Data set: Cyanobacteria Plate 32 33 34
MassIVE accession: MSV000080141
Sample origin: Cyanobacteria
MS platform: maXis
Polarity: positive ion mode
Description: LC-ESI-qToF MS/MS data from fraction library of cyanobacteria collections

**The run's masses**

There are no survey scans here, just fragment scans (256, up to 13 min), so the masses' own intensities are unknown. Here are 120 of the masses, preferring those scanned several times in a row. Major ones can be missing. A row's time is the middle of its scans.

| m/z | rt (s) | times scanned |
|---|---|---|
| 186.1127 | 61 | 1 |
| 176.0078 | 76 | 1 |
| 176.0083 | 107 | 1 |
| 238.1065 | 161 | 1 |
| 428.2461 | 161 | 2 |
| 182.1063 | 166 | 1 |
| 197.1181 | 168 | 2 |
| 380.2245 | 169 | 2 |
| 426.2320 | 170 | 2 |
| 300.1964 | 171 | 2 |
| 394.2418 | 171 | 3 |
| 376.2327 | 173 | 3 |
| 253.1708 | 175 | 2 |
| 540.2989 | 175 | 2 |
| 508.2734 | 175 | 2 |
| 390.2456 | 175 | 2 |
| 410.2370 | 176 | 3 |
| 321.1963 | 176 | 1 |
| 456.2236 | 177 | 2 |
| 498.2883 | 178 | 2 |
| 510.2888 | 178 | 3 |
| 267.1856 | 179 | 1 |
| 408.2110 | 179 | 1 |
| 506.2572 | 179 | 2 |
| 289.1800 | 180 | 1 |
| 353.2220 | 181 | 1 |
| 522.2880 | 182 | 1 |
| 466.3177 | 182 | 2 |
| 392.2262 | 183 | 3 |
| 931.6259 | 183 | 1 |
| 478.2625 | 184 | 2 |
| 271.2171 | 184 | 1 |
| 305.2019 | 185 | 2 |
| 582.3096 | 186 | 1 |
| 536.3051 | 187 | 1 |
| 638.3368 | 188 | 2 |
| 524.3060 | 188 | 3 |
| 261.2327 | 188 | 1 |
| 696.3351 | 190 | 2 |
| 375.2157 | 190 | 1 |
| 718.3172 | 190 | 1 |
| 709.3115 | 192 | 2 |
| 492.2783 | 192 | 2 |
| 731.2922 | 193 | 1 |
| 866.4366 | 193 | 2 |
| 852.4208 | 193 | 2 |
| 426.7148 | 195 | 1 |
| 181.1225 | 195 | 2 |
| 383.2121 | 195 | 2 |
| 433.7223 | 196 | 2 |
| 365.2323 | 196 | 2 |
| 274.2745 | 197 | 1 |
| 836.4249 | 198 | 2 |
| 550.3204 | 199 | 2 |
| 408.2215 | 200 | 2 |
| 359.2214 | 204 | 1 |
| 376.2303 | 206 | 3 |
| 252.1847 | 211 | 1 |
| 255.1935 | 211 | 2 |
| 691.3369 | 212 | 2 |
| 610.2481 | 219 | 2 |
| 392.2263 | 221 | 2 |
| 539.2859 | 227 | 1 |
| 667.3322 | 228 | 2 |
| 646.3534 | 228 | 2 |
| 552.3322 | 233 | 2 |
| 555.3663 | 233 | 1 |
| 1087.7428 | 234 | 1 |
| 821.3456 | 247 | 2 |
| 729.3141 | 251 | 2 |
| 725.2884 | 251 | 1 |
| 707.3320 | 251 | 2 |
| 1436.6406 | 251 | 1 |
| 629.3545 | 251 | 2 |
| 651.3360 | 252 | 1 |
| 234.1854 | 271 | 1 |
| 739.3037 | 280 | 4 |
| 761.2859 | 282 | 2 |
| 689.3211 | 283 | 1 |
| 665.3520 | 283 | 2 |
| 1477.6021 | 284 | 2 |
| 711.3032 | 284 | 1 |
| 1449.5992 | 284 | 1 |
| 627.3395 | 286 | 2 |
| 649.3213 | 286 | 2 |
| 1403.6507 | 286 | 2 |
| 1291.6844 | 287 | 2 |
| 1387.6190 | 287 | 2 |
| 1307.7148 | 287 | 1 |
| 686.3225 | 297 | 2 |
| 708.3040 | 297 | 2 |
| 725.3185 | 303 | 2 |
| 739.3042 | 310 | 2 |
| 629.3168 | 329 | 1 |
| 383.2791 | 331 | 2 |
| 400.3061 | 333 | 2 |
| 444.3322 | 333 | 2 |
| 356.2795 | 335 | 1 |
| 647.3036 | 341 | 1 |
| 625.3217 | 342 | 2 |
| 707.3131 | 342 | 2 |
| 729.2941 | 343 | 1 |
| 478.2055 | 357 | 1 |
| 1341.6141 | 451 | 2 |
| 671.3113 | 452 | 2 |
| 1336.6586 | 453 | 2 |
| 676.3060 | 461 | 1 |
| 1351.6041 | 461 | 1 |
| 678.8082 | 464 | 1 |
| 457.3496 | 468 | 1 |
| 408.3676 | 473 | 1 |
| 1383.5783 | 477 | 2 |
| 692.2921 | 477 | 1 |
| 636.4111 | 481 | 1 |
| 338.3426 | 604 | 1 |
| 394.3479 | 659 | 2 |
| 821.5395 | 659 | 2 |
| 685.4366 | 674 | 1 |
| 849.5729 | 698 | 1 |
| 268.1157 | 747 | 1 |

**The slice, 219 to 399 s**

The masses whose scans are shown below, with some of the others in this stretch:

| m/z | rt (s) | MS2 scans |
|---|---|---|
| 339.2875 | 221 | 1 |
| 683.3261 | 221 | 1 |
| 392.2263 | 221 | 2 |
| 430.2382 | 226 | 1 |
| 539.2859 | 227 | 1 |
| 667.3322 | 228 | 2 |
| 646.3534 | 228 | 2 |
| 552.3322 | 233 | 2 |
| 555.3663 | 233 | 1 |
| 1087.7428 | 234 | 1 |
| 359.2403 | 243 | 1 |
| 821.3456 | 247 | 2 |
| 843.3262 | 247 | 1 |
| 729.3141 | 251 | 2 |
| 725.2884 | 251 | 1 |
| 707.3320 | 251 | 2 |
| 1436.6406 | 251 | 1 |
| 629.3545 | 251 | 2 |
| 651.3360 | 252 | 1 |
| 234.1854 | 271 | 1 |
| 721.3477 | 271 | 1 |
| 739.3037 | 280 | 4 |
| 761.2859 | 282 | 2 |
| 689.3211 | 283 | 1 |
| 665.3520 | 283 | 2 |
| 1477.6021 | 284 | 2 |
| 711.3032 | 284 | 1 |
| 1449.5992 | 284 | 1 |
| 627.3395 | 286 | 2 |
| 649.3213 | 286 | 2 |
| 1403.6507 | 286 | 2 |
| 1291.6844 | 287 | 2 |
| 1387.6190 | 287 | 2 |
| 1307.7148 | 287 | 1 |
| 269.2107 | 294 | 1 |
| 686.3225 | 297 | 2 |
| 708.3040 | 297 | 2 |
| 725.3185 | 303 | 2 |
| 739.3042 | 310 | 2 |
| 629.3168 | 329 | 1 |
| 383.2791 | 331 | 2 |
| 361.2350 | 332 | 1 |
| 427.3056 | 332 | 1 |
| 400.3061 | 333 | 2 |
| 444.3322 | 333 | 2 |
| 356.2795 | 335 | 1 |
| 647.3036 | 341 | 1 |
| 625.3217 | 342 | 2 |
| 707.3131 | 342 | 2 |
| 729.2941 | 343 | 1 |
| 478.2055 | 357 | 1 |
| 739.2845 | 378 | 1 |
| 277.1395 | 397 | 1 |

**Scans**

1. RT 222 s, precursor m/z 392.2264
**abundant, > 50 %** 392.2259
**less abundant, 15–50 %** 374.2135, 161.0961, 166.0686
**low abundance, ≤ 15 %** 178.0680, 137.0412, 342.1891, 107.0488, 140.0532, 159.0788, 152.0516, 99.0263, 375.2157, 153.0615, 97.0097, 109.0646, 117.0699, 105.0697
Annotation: Tentative composition C22H34NO3S+. Estimated probability 0.70.
Annotated peaks: 97.0097 C5H5S+ | 99.0263 C5H7S+ | 105.0697 C8H9+ | 107.0488 C7H7O+ | 109.0646 C7H9O+ | 117.0699 C9H9+ | 137.0412 C8H9S+ | 140.0532 C7H10NS+ | 153.0615 C8H11NS+• | 161.0961 C11H13O+ | 166.0686 C9H12NS+ | 178.0680 C10H12NS+ | 342.1891 C21H28NOS+ | 374.2135 C22H32NO2S+ (loss of H2O) | 392.2259 C22H34NO3S+ precursor

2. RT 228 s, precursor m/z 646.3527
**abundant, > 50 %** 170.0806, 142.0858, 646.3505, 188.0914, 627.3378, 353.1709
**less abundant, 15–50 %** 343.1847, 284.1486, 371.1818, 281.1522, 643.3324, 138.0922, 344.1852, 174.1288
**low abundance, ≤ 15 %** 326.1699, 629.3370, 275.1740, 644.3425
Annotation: Small ions: 174.1288 C12H16N+, 138.0922 C8H12NO+.

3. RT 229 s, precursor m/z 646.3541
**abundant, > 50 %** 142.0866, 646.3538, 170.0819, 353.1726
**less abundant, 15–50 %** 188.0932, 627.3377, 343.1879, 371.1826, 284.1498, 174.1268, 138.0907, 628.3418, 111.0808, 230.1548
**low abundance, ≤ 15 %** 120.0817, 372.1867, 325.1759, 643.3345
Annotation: Small ions: 170.0819 C8H12NO3+, 142.0866 C7H12NO2+, 120.0817 C8H10N+, 111.0808 C7H11O+.

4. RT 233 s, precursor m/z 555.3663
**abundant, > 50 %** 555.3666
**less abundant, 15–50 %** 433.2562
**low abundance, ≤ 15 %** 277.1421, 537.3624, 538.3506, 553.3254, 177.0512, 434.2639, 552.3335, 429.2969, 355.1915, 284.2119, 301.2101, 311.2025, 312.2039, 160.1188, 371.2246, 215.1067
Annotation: [M+Na]+ of C32H52O6; best candidate, uncertain: dictyostatin, C=CC=CC(C)C1OC(=O)C=CC=CC(C)C(O)CC(O)C=CC(C)C(O)C(C)CC(C)CCC(O)C1C. Estimated probability 0.66.
Annotated peaks: 177.0512 C8H10NaO3+ | 215.1067 C14H15O2+ | 311.2025 C21H27O2+ | 312.2039 C19H29NaO2+• | 555.3666 C32H52NaO6+ precursor
Chance of each structure for C32H52O6 [M+Na]+: dictyostatin, C=CC=CC(C)C1OC(=O)C=CC=CC(C)C(O)CC(O)C=CC(C)C(O)C(C)CC(C)CCC(O)C1C 66% | other 34%

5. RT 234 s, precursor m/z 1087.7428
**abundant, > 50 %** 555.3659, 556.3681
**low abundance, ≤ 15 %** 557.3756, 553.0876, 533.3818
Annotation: Elutes with scan 4, and together they fit one molecule, C32H52O6, as [M+Na]+ there and [2M+Na]+ here. The ion is then C64H104NaO12+.

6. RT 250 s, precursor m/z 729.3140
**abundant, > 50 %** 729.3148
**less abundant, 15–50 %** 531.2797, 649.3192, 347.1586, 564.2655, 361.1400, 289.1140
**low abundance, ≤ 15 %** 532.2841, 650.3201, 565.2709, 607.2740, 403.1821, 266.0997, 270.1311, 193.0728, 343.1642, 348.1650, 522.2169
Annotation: Ranked ion formulas (unconfirmed): C39H45N4O10+, score 0.28.

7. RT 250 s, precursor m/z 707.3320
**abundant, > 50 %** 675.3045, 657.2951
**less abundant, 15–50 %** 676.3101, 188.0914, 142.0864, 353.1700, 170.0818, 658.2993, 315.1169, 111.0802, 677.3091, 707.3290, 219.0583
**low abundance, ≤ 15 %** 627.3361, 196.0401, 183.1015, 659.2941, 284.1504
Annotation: Neutral losses: CH4O to 675.3045. Small ions: 170.0818 C8H12NO3+.

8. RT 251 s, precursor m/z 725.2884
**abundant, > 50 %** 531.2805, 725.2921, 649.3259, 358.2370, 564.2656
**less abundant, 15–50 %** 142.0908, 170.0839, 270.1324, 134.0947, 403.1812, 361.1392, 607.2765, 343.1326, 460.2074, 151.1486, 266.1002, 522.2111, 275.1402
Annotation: Neutral losses: C8H13NO5 to 522.2111. Small ions: 151.1486 C11H19+.

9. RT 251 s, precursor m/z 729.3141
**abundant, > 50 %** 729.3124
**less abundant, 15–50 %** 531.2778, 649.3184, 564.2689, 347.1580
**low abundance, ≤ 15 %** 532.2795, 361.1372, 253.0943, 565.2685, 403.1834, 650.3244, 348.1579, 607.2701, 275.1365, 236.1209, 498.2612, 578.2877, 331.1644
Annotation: Ranked ion formulas (unconfirmed): C39H45N4O10+, score 0.25.

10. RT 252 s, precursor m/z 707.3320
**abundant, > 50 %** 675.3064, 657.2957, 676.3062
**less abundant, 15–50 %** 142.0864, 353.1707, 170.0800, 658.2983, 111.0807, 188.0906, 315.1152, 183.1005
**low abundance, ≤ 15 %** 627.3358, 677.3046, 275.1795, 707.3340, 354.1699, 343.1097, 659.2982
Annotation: Neutral losses: CH4O to 675.3064. Small ions: 111.0807 C7H11O+.

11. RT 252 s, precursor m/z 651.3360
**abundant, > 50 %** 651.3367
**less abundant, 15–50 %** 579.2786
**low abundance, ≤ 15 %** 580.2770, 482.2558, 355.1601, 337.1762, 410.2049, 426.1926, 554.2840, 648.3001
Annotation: Tentative composition C33H48N4NaO8+. Another ion of the same compound would help confirm this. Estimated probability 0.75.
Annotated peaks: 426.1926 C24H28NO6+ | 651.3367 C33H48N4NaO8+ precursor

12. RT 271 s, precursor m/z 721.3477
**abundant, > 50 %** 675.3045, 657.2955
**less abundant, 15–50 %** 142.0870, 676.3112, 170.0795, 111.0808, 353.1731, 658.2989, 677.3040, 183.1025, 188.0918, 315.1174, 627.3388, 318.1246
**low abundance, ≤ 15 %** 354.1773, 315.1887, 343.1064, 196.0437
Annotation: Neutral losses: C2H6O to 675.3045. Small ions: 142.0870 C7H12NO2+, 111.0808 C7H11O+.

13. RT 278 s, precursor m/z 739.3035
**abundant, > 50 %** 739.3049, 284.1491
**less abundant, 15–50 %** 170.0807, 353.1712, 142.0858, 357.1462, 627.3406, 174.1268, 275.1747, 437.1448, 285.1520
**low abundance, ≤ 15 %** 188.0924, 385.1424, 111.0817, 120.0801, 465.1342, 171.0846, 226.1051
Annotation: Tentative composition C34H51N4O10S2+. Estimated probability 0.79.
Annotated peaks: 120.0801 C8H10N+ | 142.0858 C7H12NO2+ | 170.0807 C8H12NO3+ | 174.1268 C12H16N+ | 188.0924 C8H14NO4+ | 226.1051 C7H20N3OS2+ | 275.1747 C16H23N2O2+ | 739.3049 C34H51N4O10S2+ precursor

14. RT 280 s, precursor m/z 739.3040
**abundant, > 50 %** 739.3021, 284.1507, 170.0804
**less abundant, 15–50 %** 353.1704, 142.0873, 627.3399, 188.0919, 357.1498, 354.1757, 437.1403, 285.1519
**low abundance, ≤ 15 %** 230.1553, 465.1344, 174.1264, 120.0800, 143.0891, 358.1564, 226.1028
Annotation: Tentative composition C34H51N4O10S2+. Estimated probability 0.79.
Annotated peaks: 120.0800 C8H10N+ | 170.0804 C8H12NO3+ | 174.1264 C12H16N+ | 188.0919 C8H14NO4+ | 739.3021 C34H51N4O10S2+ precursor

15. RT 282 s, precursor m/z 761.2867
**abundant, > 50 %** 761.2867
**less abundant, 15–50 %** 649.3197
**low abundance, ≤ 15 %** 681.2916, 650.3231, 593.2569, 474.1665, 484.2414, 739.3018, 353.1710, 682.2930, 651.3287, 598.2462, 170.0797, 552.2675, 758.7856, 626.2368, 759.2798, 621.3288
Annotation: Tentative composition C34H50N4NaO10S2+. Another ion of the same compound would help confirm this. Estimated probability 0.77.

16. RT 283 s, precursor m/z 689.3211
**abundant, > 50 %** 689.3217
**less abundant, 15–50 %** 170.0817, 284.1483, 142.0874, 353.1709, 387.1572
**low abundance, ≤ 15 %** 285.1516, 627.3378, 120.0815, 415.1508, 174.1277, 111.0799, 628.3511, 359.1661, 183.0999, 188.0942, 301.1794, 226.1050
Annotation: Small ions: 174.1277 C12H16N+, 170.0817 C8H12NO3+, 120.0815 C8H10N+. Possible markers: 120.0815 (phenylalanine immonium).

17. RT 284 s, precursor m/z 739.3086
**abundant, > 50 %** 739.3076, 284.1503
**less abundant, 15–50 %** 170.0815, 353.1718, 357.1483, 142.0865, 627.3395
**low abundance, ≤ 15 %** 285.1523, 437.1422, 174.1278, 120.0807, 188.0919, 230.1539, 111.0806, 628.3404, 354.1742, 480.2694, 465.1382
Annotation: Tentative composition C34H51N4O10S2+. Estimated probability 0.79.
Annotated peaks: 111.0806 C7H11O+ | 120.0807 C8H10N+ | 142.0865 C7H12NO2+ | 170.0815 C8H12NO3+ | 174.1278 C12H16N+ | 188.0919 C8H14NO4+ | 230.1539 C15H20NO+ | 739.3076 C34H51N4O10S2+ precursor

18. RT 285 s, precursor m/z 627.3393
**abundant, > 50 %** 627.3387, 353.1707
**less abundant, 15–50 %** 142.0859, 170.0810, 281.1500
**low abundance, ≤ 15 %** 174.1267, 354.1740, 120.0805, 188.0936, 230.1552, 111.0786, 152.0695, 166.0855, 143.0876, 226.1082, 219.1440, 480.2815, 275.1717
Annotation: Likely formula C33H46N4O8 ([M+H]+, ion C33H47N4O8+). Estimated probability 0.83.
Annotated peaks: 120.0805 C8H10N+ | 142.0859 C7H12NO2+ | 166.0855 C9H12NO2+ | 170.0810 C8H12NO3+ | 174.1267 C12H16N+ | 188.0936 C11H12N2O+• | 219.1440 C8H19N4O3+ | 226.1082 C11H16NO4+ | 230.1552 C15H20NO+ | 275.1717 C11H23N4O4+ | 281.1500 C14H21N2O4+ | 353.1707 C17H25N2O6+ | 627.3387 C33H47N4O8+ precursor

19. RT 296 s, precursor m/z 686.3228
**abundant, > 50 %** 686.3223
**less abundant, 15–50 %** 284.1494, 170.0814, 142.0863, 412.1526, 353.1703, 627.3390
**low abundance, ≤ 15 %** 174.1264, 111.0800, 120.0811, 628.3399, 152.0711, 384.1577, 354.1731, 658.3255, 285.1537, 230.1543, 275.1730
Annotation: Neutral losses: CO to 658.3255. Small ions: 152.0711 C8H10NO2+, 120.0811 C8H10N+. Possible markers: 120.0811 (phenylalanine immonium).

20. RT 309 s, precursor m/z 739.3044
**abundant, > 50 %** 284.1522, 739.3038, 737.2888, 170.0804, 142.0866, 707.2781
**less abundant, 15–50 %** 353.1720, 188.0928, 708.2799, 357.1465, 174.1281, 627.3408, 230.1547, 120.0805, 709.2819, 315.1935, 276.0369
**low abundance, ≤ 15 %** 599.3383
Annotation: Neutral losses: CH4O to 707.2781. Small ions: 174.1281 C12H16N+, 142.0866 C7H12NO2+, 120.0805 C8H10N+. Possible markers: 120.0805 (phenylalanine immonium).

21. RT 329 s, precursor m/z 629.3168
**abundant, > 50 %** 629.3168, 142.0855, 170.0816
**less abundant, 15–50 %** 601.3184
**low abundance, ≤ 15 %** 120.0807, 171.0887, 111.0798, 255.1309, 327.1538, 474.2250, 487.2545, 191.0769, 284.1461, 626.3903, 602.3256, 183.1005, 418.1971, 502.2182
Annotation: Neutral losses: CO to 601.3184. Small ions: 170.0816 C8H12NO3+, 120.0807 C8H10N+. Possible markers: 120.0807 (phenylalanine immonium).

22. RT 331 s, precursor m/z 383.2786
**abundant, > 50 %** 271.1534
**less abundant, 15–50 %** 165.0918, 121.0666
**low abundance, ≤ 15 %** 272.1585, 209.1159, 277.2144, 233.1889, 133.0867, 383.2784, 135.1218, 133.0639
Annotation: Likely Triton X-45(n=4), CC(C)(C)CC(C)(C)c1ccc(OCCOCCOCCOCCO)cc1 (C22H38O5, [M+H]+). Estimated probability 0.72. Likely class: Benzene and substituted derivatives.
Annotated peaks: 165.0918 C10H13O2+ | 209.1159 C12H17O3+ | 233.1889 C16H25O+ from *CCOc1ccc(C(C)(C)CC(C)(C)C)cc1 | 271.1534 C14H23O5+ from *c1ccc(OCCOCCOCCOCCO)cc1 | 277.2144 C18H29O2+ from *CCOCCOc1ccc(C(C)(C)CC(C)(C)C)cc1 | 383.2784 C22H39O5+ precursor
Chance of each structure for C22H38O5 [M+H]+: Triton X-45(n=4), CC(C)(C)CC(C)(C)c1ccc(OCCOCCOCCOCCO)cc1 72% | other 28%

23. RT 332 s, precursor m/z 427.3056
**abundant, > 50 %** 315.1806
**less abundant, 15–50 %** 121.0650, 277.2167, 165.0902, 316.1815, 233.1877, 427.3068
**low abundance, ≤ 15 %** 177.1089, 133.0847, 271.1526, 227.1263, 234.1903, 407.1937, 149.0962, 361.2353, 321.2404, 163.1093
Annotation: Likely CC(C)(C)CC(C)(C)c1ccc(OCCOCCOCCOCCOCCO)cc1 (C24H42O6, [M+H]+). Estimated probability 0.72. Likely class: Benzene and substituted derivatives.
Annotated peaks: 121.0650 C8H9O+ | 149.0962 C10H13O+ | 165.0902 C10H13O2+ | 227.1263 C12H19O4+ | 271.1526 C14H23O5+ | 277.2167 C18H29O2+ from *CCOCCOc1ccc(C(C)(C)CC(C)(C)C)cc1 | 315.1806 C16H27O6+ from *c1ccc(OCCOCCOCCOCCOCCO)cc1 | 321.2404 C20H33O3+ from *CCOCCOCCOc1ccc(C(C)(C)CC(C)(C)C)cc1 | 361.2353 C22H33O4+ | 427.3068 C24H43O6+ precursor
Chance of each structure for C24H42O6 [M+H]+: CC(C)(C)CC(C)(C)c1ccc(OCCOCCOCCOCCOCCO)cc1 72% | other 28%

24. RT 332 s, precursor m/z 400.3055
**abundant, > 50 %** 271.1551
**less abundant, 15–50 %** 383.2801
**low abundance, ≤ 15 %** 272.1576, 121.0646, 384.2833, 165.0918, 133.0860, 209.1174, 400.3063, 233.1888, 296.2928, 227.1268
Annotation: Comes out with scan 22, and the two masses fit one molecule, C22H38O5, as [M+H]+ there and [M+NH4]+ here. [M+NH4]+ of C22H38O5; best candidate, uncertain: Triton X-45(n=4), CC(C)(C)CC(C)(C)c1ccc(OCCOCCOCCOCCO)cc1. Estimated probability 0.68. Likely class: Benzene and substituted derivatives.
Annotated peaks: 121.0646 C8H9O+ | 165.0918 C10H13O2+ | 271.1551 C14H23O5+ | 383.2801 C22H39O5+ (loss of NH3) | 400.3063 C22H42NO5+ precursor
Chance of each structure for C22H38O5 [M+NH4]+: Triton X-45(n=4), CC(C)(C)CC(C)(C)c1ccc(OCCOCCOCCOCCO)cc1 68% | CCCCCC(C)(C)c1ccc(OCCOCCOCCOCCO)cc1 3% | other 29%

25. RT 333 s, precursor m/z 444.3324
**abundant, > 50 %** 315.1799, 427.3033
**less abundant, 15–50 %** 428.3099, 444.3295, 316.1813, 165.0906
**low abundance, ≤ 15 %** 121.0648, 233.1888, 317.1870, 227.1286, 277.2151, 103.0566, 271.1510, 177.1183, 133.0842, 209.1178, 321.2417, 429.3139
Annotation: Elutes with scan 23, and together they fit one molecule, C24H42O6, as [M+H]+ there and [M+NH4]+ here. Likely CC(C)(C)CC(C)(C)c1ccc(OCCOCCOCCOCCOCCO)cc1 (C24H42O6, [M+NH4]+). Estimated probability 0.74. Likely class: Benzene and substituted derivatives.
Annotated peaks: 121.0648 C8H9O+ | 165.0906 C10H13O2+ | 209.1178 C12H17O3+ | 227.1286 C12H19O4+ | 233.1888 C16H25O+ from *CCOc1ccc(C(C)(C)CC(C)(C)C)cc1 | 315.1799 C16H27O6+ from *c1ccc(OCCOCCOCCOCCOCCO)cc1 | 427.3033 C24H43O6+ (loss of NH3) | 444.3295 C24H46NO6+ precursor
Chance of each structure for C24H42O6 [M+NH4]+: CC(C)(C)CC(C)(C)c1ccc(OCCOCCOCCOCCOCCO)cc1 74% | CCCCCC(C)(C)c1ccc(OCCOCCOCCOCCOCCO)cc1 5% | other 21%

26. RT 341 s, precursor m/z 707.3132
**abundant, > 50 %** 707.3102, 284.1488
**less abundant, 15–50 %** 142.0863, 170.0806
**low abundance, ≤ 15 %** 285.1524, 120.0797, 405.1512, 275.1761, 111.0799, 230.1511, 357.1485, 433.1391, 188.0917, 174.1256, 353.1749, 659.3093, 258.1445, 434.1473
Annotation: Neutral losses: CH4S to 659.3093. Ranked ion formulas (unconfirmed): C33H47N4O13+, score 0.16.

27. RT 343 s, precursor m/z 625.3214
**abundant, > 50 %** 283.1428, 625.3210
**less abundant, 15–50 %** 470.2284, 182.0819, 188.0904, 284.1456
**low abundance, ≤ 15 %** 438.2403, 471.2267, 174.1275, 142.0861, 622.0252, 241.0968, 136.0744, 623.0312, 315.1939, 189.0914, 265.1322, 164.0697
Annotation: Small ions: 174.1275 C12H16N+.

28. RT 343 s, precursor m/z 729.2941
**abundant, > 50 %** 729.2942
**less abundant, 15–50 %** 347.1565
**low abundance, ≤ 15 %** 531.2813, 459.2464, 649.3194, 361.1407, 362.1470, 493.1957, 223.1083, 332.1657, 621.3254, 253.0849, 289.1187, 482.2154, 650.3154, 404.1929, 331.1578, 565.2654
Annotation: Ranked ion formulas (unconfirmed): C40H46N2O9P+, score 0.15.

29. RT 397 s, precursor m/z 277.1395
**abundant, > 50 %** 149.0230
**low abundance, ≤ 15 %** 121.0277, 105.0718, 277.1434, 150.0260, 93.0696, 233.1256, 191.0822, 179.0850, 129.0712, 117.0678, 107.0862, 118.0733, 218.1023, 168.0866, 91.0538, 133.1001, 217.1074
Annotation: Small ions: 107.0862 C8H11+, 93.0696 C7H9+, 91.0538 C7H7+.

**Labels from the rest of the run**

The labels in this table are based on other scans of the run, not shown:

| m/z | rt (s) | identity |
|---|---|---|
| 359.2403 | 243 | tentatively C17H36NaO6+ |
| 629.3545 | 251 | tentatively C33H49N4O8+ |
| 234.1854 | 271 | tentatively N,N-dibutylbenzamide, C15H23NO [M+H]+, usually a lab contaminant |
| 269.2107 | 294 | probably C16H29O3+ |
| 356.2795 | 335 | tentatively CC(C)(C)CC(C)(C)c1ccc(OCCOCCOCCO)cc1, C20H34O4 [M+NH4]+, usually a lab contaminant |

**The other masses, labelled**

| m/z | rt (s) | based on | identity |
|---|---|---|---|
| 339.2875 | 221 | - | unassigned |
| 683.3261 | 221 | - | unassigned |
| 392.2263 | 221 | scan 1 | tentatively C22H34NO3S+ |
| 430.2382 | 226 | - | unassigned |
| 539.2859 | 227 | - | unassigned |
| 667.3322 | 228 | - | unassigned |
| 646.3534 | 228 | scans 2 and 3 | unassigned |
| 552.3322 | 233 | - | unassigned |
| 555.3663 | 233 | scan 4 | tentatively dictyostatin, C32H52O6 [M+Na]+ |
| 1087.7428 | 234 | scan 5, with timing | probably [2M+Na]+ of the molecule that gives 555.3663 (tentatively dictyostatin) |
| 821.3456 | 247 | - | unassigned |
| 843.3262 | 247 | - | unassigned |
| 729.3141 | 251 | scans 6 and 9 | unassigned |
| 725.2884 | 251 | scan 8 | unassigned |
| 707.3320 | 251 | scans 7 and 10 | unassigned |
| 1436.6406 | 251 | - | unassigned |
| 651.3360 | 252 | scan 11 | tentatively C33H48N4NaO8+ |
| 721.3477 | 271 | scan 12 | unassigned |
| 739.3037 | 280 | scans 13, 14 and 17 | tentatively C34H51N4O10S2+ |
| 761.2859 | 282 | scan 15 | tentatively C34H50N4NaO10S2+ |
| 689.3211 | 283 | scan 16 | unassigned |
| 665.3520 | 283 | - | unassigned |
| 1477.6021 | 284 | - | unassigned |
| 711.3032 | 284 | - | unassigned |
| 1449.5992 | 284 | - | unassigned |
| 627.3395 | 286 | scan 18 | probably C33H46N4O8 [M+H]+ |
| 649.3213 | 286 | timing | probably [M+Na]+ of the molecule that gives 627.3395 (C33H46N4O8) |
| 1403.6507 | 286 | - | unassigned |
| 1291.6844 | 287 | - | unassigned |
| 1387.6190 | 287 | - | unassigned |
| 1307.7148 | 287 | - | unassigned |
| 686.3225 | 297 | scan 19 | unassigned |
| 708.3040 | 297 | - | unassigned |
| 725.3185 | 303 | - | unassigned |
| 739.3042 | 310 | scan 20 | unassigned |
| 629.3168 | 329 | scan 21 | unassigned |
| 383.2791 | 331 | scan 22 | likely Triton X-45(n=4), C22H38O5 [M+H]+, usually a lab contaminant |
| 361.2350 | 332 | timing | probably [M+Na]+ of the molecule that gives 356.2795 (tentatively CC(C)(C)CC(C)(C)c1ccc(OCCOCCOCCO)cc1), usually a lab contaminant |
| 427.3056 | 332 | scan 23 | likely CC(C)(C)CC(C)(C)c1ccc(OCCOCCOCCOCCOCCO)cc1, C24H42O6 [M+H]+, usually a lab contaminant |
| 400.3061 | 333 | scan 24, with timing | probably [M+NH4]+ of the molecule that gives 383.2791 (likely Triton X-45(n=4)), usually a lab contaminant |
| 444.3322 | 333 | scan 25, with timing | probably [M+NH4]+ of the molecule that gives 427.3056 (likely CC(C)(C)CC(C)(C)c1ccc(OCCOCCOCCOCCOCCO)cc1), usually a lab contaminant |
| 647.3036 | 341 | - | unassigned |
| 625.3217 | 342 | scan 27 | unassigned |
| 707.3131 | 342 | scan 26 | unassigned |
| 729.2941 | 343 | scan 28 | unassigned |
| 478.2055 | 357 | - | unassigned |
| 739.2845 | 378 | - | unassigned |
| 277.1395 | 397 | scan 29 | unassigned |

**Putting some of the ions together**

- At 233 s, 2 masses probably come from one molecule, tentatively dictyostatin (C32H52O6): 555.3663 [M+Na]+ and 1087.7428 [2M+Na]+.
- At 286 s, 2 masses probably come from one molecule, C33H46N4O8: 627.3395 [M+H]+ and 649.3213 [M+Na]+.
- At 331 s, 2 masses probably come from one molecule, likely Triton X-45(n=4) (C22H38O5), usually a lab contaminant: 383.2791 [M+H]+ and 400.3061 [M+NH4]+.
- At 332 s, 2 masses probably come from one molecule, likely CC(C)(C)CC(C)(C)c1ccc(OCCOCCOCCOCCOCCO)cc1 (C24H42O6), usually a lab contaminant: 427.3056 [M+H]+ and 444.3322 [M+NH4]+.
- At 335 s, 2 masses probably come from one molecule, tentatively CC(C)(C)CC(C)(C)c1ccc(OCCOCCOCCO)cc1 (C20H34O4), usually a lab contaminant: 356.2795 [M+NH4]+ and 361.2350 [M+Na]+.